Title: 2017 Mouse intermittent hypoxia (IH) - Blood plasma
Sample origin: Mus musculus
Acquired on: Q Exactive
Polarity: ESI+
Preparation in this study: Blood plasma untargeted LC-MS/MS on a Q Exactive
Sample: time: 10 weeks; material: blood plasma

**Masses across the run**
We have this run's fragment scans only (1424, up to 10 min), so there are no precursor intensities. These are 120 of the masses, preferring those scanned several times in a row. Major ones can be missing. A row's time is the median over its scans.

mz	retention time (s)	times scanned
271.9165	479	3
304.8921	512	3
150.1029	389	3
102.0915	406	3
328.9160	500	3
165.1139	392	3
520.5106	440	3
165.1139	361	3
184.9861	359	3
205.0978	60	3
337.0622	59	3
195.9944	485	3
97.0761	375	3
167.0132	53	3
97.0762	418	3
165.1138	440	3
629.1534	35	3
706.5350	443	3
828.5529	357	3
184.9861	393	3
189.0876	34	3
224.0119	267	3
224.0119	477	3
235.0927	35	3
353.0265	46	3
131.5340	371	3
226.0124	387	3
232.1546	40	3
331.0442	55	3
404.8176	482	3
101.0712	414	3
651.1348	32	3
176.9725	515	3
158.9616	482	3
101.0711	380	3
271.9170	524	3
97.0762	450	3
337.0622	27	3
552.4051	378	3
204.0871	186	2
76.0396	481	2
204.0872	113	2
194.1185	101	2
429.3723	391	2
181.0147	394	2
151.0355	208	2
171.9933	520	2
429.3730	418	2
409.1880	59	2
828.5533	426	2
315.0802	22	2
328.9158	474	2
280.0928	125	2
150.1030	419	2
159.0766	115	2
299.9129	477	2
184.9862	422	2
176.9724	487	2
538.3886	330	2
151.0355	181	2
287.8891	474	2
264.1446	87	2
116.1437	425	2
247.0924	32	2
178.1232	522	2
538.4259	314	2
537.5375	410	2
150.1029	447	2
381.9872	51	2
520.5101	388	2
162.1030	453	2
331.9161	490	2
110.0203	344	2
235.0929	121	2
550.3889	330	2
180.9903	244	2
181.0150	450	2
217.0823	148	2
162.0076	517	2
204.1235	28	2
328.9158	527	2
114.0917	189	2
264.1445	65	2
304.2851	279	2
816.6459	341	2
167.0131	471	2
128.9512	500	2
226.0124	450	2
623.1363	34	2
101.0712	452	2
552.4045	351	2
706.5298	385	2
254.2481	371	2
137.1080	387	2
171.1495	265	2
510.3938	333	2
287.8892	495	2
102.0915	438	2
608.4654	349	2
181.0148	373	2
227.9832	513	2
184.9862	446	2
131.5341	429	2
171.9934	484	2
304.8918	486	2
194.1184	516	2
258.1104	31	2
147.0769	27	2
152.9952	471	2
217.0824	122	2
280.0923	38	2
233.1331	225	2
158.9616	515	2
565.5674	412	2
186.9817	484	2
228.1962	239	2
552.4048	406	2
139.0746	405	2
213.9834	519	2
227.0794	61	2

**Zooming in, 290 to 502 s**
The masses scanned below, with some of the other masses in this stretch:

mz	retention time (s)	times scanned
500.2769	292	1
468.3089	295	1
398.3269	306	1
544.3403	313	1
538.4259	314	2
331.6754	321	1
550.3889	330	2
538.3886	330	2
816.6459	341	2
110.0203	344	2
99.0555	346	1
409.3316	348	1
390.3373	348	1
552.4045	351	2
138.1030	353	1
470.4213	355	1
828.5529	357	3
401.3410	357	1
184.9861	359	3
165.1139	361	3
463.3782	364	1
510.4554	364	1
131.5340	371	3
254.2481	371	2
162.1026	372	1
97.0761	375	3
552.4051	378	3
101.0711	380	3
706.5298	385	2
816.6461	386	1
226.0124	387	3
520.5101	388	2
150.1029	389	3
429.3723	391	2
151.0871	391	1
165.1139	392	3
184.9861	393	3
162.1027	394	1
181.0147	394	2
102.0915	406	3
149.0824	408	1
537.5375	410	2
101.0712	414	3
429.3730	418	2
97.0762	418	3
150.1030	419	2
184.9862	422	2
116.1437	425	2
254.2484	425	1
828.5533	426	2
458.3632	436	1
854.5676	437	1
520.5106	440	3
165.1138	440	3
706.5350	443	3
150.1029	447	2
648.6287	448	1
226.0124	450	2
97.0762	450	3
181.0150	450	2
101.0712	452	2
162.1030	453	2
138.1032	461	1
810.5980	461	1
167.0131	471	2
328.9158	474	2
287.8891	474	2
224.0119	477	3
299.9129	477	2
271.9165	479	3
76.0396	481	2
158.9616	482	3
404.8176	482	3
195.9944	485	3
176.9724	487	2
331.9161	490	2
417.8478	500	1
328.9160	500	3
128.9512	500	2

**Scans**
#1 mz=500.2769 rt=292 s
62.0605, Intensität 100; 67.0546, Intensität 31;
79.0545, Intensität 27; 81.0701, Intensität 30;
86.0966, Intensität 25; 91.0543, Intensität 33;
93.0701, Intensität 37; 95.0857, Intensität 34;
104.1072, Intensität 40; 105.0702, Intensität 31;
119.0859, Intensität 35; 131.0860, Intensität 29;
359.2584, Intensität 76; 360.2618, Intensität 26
Ion formula C25H43NO7P+; adduct and structure open. Class: Glycerophospholipids.
Peak formulas, by exact mass: 62.0605: C2H8NO+ | 67.0546: C5H7+ | 79.0545: C6H7+ | 81.0701: C6H9+ | 86.0966: C5H12N+ | 91.0543: C7H7+ | 93.0701: C7H9+ | 95.0857: C7H11+ | 104.1072: C5H14NO+ | 105.0702: C8H9+ | 119.0859: C9H11+ | 131.0860: C10H11+ | 359.2584: C23H35O3+

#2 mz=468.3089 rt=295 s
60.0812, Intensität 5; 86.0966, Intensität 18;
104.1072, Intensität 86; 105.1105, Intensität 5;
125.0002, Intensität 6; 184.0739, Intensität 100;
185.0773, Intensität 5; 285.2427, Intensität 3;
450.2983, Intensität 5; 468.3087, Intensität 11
Fragments are those of a lysophosphatidylcholine. Mass fits LPC 14:0, C22H46NO7P, as [M+H]+.
Peak formulas, by exact mass: 60.0812: C3H10N+ | 86.0966: C5H12N+ | 104.1072: C5H14NO+ | 125.0002: C2H6O4P+ | 184.0739: C5H15NO4P+ | 450.2983: C22H45NO6P+ | 468.3087: C22H47NO7P+ (precursor)

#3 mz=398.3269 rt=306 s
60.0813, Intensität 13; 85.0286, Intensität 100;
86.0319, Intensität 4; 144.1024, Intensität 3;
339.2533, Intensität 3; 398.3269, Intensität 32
Lipid: CAR 16:1 (C23H43NO4, [M+H]+). Double-bond position and branching are not determined.
Peak formulas, by exact mass: 60.0813: C3H10N+ | 85.0286: C4H5O2+ | 398.3269: C23H44NO4+ (precursor)

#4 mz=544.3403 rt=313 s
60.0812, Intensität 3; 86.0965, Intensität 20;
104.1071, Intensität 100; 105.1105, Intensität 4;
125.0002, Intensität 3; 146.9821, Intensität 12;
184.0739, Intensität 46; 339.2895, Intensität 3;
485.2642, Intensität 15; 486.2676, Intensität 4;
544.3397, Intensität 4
Ion C26H52NNaO7P+, likely [M+Na]+ of C26H52NO7P; structure open. Class: Glycerophospholipids.
Peak formulas, by exact mass: 86.0965: C5H12N+ | 104.1071: C5H14NO+ | 146.9821: C2H5NaO4P+ | 485.2642: C23H43NaO7P+ | 544.3397: C26H52NNaO7P+ (precursor)

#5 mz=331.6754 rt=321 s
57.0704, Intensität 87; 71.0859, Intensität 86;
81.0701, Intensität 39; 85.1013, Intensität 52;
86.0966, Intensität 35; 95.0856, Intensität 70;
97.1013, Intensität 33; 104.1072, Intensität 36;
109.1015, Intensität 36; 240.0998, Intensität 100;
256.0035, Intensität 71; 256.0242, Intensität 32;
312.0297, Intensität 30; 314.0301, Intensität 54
Fragments with one fitting formula: 109.1015 C8H13+, 104.1072 C5H14NO+, 97.1013 C7H13+, 95.0856 C7H11+, 86.0966 C5H12N+, 85.1013 C6H13+, 81.0701 C6H9+, 71.0859 C5H11+, 57.0704 C4H9+. Formula: undetermined. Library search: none.

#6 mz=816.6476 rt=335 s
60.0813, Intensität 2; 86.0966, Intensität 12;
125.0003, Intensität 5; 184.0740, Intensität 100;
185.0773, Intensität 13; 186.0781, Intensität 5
phosphatidylcholine; PC 38:1; C46H90NO8P; [M+H]+. Sum composition; the individual chains are not resolved.
Peak formulas, by exact mass: 86.0966: C5H12N+ | 125.0003: C2H6O4P+ | 184.0740: C5H15NO4P+

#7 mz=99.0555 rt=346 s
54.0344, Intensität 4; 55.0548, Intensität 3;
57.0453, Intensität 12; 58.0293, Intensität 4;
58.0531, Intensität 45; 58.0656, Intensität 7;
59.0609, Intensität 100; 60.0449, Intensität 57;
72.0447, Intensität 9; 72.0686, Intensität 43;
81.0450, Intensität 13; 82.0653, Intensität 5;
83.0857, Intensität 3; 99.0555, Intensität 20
Ion C4H7N2O+, likely [M+H]+ of C4H6N2O; structure open.
Peak formulas, by exact mass: 57.0453: C2H5N2+ | 60.0449: C2H6NO+ | 72.0447: C3H6NO+ | 81.0450: C4H5N2+ | 99.0555: C4H7N2O+ (precursor)

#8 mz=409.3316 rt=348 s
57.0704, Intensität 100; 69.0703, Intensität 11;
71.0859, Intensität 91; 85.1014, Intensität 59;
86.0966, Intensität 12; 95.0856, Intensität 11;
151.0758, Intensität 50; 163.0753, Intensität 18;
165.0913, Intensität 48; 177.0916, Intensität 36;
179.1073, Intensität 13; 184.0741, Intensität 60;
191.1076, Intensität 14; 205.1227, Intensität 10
Fragments with one fitting formula: 95.0856 C7H11+, 86.0966 C5H12N+, 85.1014 C6H13+, 71.0859 C5H11+, 69.0703 C5H9+, 57.0704 C4H9+. Formula: undetermined. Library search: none.

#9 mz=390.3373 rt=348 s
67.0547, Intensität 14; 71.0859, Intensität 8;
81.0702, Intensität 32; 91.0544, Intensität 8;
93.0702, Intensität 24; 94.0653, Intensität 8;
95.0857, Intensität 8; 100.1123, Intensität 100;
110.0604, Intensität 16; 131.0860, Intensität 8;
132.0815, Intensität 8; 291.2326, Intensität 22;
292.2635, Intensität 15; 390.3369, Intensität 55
Ion formula C25H44NO2+; adduct and structure open.
Peak formulas, by exact mass: 67.0547: C5H7+ | 71.0859: C5H11+ | 81.0702: C6H9+ | 91.0544: C7H7+ | 93.0702: C7H9+ | 94.0653: C6H8N+ | 95.0857: C7H11+ | 100.1123: C6H14N+ | 110.0604: C6H8NO+ | 131.0860: C10H11+ | 132.0815: C9H10N+ | 291.2326: C19H31O2+ | 292.2635: C19H34NO+ | 390.3369: C25H44NO2+ (precursor)

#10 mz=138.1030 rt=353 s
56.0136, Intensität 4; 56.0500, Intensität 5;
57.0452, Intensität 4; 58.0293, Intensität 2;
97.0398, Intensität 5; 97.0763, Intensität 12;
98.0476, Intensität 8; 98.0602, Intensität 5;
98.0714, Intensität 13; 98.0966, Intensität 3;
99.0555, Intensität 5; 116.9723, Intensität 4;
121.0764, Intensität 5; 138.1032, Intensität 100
Ion formula C7H12N3+; adduct and structure open. This ion alone may not settle the call.
Peak formulas, by exact mass: 56.0500: C3H6N+ | 57.0452: C2H5N2+ | 97.0763: C5H9N2+ | 98.0714: C4H8N3+ | 98.0966: C6H12N+ | 121.0764: C7H9N2+ | 138.1032: C7H12N3+ (precursor)

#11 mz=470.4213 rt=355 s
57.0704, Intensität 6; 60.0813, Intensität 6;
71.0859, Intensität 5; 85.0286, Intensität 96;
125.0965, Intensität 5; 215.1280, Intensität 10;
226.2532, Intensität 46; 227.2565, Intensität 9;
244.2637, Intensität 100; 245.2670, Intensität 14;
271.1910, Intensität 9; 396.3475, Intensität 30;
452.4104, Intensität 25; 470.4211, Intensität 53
[M+H]+ of CAR 21:0, C28H55NO4 (rule-based lipid annotation). Branching and the place of the chain on the backbone are not determined.
Peak formulas, by exact mass: 57.0704: C4H9+ | 60.0813: C3H10N+ | 71.0859: C5H11+ | 85.0286: C4H5O2+ | 125.0965: C8H13O+ | 215.1280: C11H19O4+ | 226.2532: C15H32N+ | 244.2637: C15H34NO+ | 271.1910: C15H27O4+ | 396.3475: C24H46NO3+ | 452.4104: C28H54NO3+ | 470.4211: C28H56NO4+ (precursor)

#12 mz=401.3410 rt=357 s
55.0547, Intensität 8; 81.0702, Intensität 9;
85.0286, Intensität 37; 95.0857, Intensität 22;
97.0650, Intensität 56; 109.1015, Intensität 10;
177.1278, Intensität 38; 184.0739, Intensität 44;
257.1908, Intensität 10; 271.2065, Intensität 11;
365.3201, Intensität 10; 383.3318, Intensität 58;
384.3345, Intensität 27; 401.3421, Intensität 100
Losses from the precursor: H2O to 383.3318, 2 H2O to 365.3201. Fragments with one fitting formula: 109.1015 C8H13+, 97.0650 C6H9O+, 95.0857 C7H11+, 85.0286 C4H5O2+, 81.0702 C6H9+, 55.0547 C4H7+. Formula: undetermined. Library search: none.

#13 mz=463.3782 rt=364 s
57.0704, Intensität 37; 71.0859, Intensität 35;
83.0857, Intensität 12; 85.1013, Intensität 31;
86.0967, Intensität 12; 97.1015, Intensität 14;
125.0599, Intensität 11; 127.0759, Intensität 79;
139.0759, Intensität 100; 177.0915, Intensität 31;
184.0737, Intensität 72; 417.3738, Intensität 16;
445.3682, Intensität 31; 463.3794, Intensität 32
Losses from the precursor: H2O to 445.3682, CH2O2 to 417.3738. Fragments with one fitting formula: 127.0759 C7H11O2+, 97.1015 C7H13+, 86.0967 C5H12N+, 85.1013 C6H13+, 83.0857 C6H11+, 71.0859 C5H11+, 57.0704 C4H9+. Formula: undetermined. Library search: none.

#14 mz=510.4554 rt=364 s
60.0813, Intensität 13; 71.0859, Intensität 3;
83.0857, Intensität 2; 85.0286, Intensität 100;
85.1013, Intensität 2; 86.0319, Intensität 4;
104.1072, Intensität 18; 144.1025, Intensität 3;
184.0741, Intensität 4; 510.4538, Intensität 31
Ion formula C31H60NO4+; adduct and structure open.
Peak formulas, by exact mass: 60.0813: C3H10N+ | 85.0286: C4H5O2+ | 104.1072: C5H14NO+ | 510.4538: C31H60NO4+ (precursor)

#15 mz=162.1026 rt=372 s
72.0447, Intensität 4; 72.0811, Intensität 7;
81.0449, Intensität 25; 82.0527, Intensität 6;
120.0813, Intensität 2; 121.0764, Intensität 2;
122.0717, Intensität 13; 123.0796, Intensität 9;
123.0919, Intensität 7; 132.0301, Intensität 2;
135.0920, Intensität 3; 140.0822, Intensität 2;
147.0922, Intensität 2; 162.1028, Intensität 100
Ion formula C9H12N3+; adduct and structure open.
Peak formulas, by exact mass: 81.0449: C4H5N2+ | 120.0813: C8H10N+ | 121.0764: C7H9N2+ | 122.0717: C6H8N3+ | 123.0796: C6H9N3+• | 123.0919: C7H11N2+ | 135.0920: C8H11N2+ | 162.1028: C9H12N3+ (precursor)

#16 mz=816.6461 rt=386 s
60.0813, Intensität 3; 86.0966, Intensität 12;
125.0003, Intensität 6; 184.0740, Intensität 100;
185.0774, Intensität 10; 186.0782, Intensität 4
phosphatidylcholine; PC 38:1; C46H90NO8P; [M+H]+. Only the total of carbons and double bonds is known.
Peak formulas, by exact mass: 86.0966: C5H12N+ | 125.0003: C2H6O4P+ | 184.0740: C5H15NO4P+

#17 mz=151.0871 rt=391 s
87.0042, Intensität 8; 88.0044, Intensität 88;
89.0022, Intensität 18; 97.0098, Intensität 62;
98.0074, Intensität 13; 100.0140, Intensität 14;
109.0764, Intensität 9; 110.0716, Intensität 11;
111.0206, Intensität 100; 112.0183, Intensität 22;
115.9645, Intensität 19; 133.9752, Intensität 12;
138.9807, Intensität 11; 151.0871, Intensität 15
Ion formula probably C8H11N2O+. Possibly formed in the source. Much of the strong signal is not assigned to this ion.

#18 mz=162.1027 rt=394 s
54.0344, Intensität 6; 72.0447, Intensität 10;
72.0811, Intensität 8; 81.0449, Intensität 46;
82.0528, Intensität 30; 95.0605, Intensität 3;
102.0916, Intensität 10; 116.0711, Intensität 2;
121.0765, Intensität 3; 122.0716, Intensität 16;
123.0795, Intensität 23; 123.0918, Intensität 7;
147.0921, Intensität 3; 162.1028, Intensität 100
Ion formula C9H12N3+; adduct and structure open.
Peak formulas, by exact mass: 54.0344: C3H4N+ | 81.0449: C4H5N2+ | 95.0605: C5H7N2+ | 121.0765: C7H9N2+ | 122.0716: C6H8N3+ | 123.0795: C6H9N3+• | 123.0918: C7H11N2+ | 162.1028: C9H12N3+ (precursor)

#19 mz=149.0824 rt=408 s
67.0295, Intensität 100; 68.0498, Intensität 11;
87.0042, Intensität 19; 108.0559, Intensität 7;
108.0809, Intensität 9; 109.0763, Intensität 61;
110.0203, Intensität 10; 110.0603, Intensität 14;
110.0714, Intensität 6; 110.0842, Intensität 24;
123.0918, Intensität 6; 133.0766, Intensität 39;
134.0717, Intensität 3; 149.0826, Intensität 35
Ion formula C7H9N4+; adduct and structure open.
Structure candidates for C7H8N4 [M+H]+, most likely first: (2,6-dimethylpyrimidin-4-yl)cyanamide, Cc1cc(NC#N)nc(C)n1 7% | 5,7-dimethyl-[1,2,4]triazolo[1,5-a]pyrimidine, Cc1cc(C)n2ncnc2n1 3% | none of these 90%
Peak formulas, by exact mass: 67.0295: C3H3N2+ | 68.0498: C4H6N+ | 108.0559: C5H6N3+ | 109.0763: C6H9N2+ | 110.0714: C5H8N3+ | 149.0826: C7H9N4+ (precursor)

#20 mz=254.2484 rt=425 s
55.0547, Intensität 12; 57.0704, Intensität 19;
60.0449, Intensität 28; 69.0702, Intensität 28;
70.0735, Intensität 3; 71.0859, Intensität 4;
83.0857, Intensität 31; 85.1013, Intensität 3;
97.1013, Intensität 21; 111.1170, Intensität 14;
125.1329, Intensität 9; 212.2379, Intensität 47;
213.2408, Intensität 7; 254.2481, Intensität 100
Ion C16H32NO+, likely [M+H]+ of C16H31NO; structure open.
Peak formulas, by exact mass: 55.0547: C4H7+ | 57.0704: C4H9+ | 60.0449: C2H6NO+ | 69.0702: C5H9+ | 71.0859: C5H11+ | 83.0857: C6H11+ | 85.1013: C6H13+ | 97.1013: C7H13+ | 111.1170: C8H15+ | 125.1329: C9H17+ | 212.2379: C14H30N+ | 254.2481: C16H32NO+ (precursor)

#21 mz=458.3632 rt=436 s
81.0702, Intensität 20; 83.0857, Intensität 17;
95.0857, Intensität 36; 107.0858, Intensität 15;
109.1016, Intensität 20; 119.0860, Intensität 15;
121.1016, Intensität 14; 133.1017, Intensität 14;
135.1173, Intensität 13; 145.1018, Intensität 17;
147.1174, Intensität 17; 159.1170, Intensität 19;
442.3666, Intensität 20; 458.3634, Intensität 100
Ion formula C29H48NO3+; adduct and structure open.
Peak formulas, by exact mass: 81.0702: C6H9+ | 83.0857: C6H11+ | 95.0857: C7H11+ | 107.0858: C8H11+ | 109.1016: C8H13+ | 119.0860: C9H11+ | 121.1016: C9H13+ | 133.1017: C10H13+ | 135.1173: C10H15+ | 145.1018: C11H13+ | 147.1174: C11H15+ | 159.1170: C12H15+ | 458.3634: C29H48NO3+ (precursor)

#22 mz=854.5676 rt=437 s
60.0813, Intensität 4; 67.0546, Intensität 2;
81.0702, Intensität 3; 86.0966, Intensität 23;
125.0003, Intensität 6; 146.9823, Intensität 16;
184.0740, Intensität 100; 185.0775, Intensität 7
Tentatively the lipid PC 42:10 (C50H80NO8P, [M+H]+). This scan alone may not settle the call.
Peak formulas, by exact mass: 86.0966: C5H12N+ | 125.0003: C2H6O4P+ | 184.0740: C5H15NO4P+

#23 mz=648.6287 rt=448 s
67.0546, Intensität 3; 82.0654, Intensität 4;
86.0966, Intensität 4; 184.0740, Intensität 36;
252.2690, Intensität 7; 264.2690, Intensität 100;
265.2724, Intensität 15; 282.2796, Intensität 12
The fragments point to ceramide: Cer 18:1;O2/24:1, C42H81NO3, [M+H]+. Double-bond positions are not determined.
Peak formulas, by exact mass: 252.2690: C17H34N+ | 264.2690: C18H34N+ | 282.2796: C18H36NO+

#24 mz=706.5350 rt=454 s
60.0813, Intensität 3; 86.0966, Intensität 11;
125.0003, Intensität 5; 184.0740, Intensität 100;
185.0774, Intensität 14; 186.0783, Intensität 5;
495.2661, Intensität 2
Ion C38H77NO8P+, likely [M+H]+ of C38H76NO8P; structure open.
Peak formulas, by exact mass: 86.0966: C5H12N+ | 125.0003: C2H6O4P+ | 184.0740: C5H15NO4P+

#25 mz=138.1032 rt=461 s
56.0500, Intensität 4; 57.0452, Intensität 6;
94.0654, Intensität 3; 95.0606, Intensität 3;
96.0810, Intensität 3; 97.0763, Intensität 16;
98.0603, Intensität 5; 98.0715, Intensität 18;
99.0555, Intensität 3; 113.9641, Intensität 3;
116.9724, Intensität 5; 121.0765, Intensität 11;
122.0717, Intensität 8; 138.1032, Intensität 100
Ion formula C7H12N3+; adduct and structure open.
Peak formulas, by exact mass: 56.0500: C3H6N+ | 57.0452: C2H5N2+ | 94.0654: C6H8N+ | 95.0606: C5H7N2+ | 96.0810: C6H10N+ | 97.0763: C5H9N2+ | 98.0715: C4H8N3+ | 121.0765: C7H9N2+ | 122.0717: C6H8N3+ | 138.1032: C7H12N3+ (precursor)

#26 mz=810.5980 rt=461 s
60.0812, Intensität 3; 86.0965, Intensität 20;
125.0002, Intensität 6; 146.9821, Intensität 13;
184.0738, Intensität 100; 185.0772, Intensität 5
Ion C46H85NO8P+, likely [M+H]+ of C46H84NO8P; structure open. Class: Glycerophospholipids.
Peak formulas, by exact mass: 86.0965: C5H12N+ | 125.0002: C2H6O4P+ | 184.0738: C5H15NO4P+

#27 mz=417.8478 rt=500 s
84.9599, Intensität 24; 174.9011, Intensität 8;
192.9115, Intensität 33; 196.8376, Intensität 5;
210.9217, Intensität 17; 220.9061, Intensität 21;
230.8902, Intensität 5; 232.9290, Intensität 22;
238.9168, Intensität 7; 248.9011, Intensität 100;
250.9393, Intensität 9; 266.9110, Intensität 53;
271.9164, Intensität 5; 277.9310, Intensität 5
Reads as inorganic or metal-containing ion.

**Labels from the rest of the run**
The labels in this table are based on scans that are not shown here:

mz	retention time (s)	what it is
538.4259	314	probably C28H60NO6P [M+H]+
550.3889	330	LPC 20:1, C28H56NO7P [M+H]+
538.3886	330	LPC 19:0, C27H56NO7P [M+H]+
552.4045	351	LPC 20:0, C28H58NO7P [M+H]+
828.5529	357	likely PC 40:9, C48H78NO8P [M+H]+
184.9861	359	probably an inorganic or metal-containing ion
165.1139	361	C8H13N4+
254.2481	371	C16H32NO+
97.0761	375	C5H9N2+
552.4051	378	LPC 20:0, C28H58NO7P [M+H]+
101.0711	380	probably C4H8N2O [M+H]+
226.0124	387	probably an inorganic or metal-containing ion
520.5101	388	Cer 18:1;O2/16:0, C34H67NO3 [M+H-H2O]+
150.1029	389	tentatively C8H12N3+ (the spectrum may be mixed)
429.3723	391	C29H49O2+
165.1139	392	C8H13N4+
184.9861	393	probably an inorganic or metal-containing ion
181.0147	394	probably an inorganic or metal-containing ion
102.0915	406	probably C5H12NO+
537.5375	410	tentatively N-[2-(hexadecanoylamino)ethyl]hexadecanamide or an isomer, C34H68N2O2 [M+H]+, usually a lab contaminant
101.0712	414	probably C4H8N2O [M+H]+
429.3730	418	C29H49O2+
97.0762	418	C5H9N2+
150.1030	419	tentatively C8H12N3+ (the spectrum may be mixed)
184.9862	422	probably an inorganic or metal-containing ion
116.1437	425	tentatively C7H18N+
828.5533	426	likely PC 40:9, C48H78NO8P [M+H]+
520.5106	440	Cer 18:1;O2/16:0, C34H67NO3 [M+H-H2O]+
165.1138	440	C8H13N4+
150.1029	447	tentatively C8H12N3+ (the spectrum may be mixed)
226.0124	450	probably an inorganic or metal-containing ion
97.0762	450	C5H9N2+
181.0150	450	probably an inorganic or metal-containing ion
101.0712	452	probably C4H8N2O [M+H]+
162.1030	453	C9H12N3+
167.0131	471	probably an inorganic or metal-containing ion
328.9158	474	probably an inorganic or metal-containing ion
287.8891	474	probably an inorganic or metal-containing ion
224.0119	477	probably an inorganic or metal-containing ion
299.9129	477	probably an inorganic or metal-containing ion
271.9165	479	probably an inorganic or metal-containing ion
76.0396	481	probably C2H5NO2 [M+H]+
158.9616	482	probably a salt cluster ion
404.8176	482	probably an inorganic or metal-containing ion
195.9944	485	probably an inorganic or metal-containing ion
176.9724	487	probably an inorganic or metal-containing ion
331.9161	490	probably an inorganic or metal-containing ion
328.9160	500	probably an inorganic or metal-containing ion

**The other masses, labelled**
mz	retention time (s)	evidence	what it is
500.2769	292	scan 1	C25H43NO7P+
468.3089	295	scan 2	LPC 14:0, C22H46NO7P [M+H]+
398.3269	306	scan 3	CAR 16:1, C23H43NO4 [M+H]+
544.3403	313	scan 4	probably C26H52NO7P [M+Na]+
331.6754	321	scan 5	no label
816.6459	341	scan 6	PC 38:1, C46H90NO8P [M+H]+
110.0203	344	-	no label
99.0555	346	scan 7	probably C4H6N2O [M+H]+
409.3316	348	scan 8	no label
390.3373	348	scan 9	C25H44NO2+
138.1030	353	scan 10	probably C7H12N3+
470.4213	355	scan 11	CAR 21:0, C28H55NO4 [M+H]+
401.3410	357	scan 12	no label
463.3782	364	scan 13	no label
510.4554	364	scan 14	C31H60NO4+
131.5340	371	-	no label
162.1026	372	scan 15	C9H12N3+
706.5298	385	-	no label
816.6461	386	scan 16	PC 38:1, C46H90NO8P [M+H]+
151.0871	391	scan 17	tentatively C8H11N2O+ (the spectrum may be mixed)
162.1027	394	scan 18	C9H12N3+
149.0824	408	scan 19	C7H9N4+
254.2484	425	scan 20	probably C16H31NO [M+H]+
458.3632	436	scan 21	C29H48NO3+
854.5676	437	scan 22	tentatively PC 42:10, C50H80NO8P [M+H]+
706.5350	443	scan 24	probably C38H76NO8P [M+H]+
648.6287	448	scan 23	Cer 18:1;O2/24:1, C42H81NO3 [M+H]+
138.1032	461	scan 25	C7H12N3+
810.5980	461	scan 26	probably C46H84NO8P [M+H]+
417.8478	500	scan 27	probably an inorganic or metal-containing ion
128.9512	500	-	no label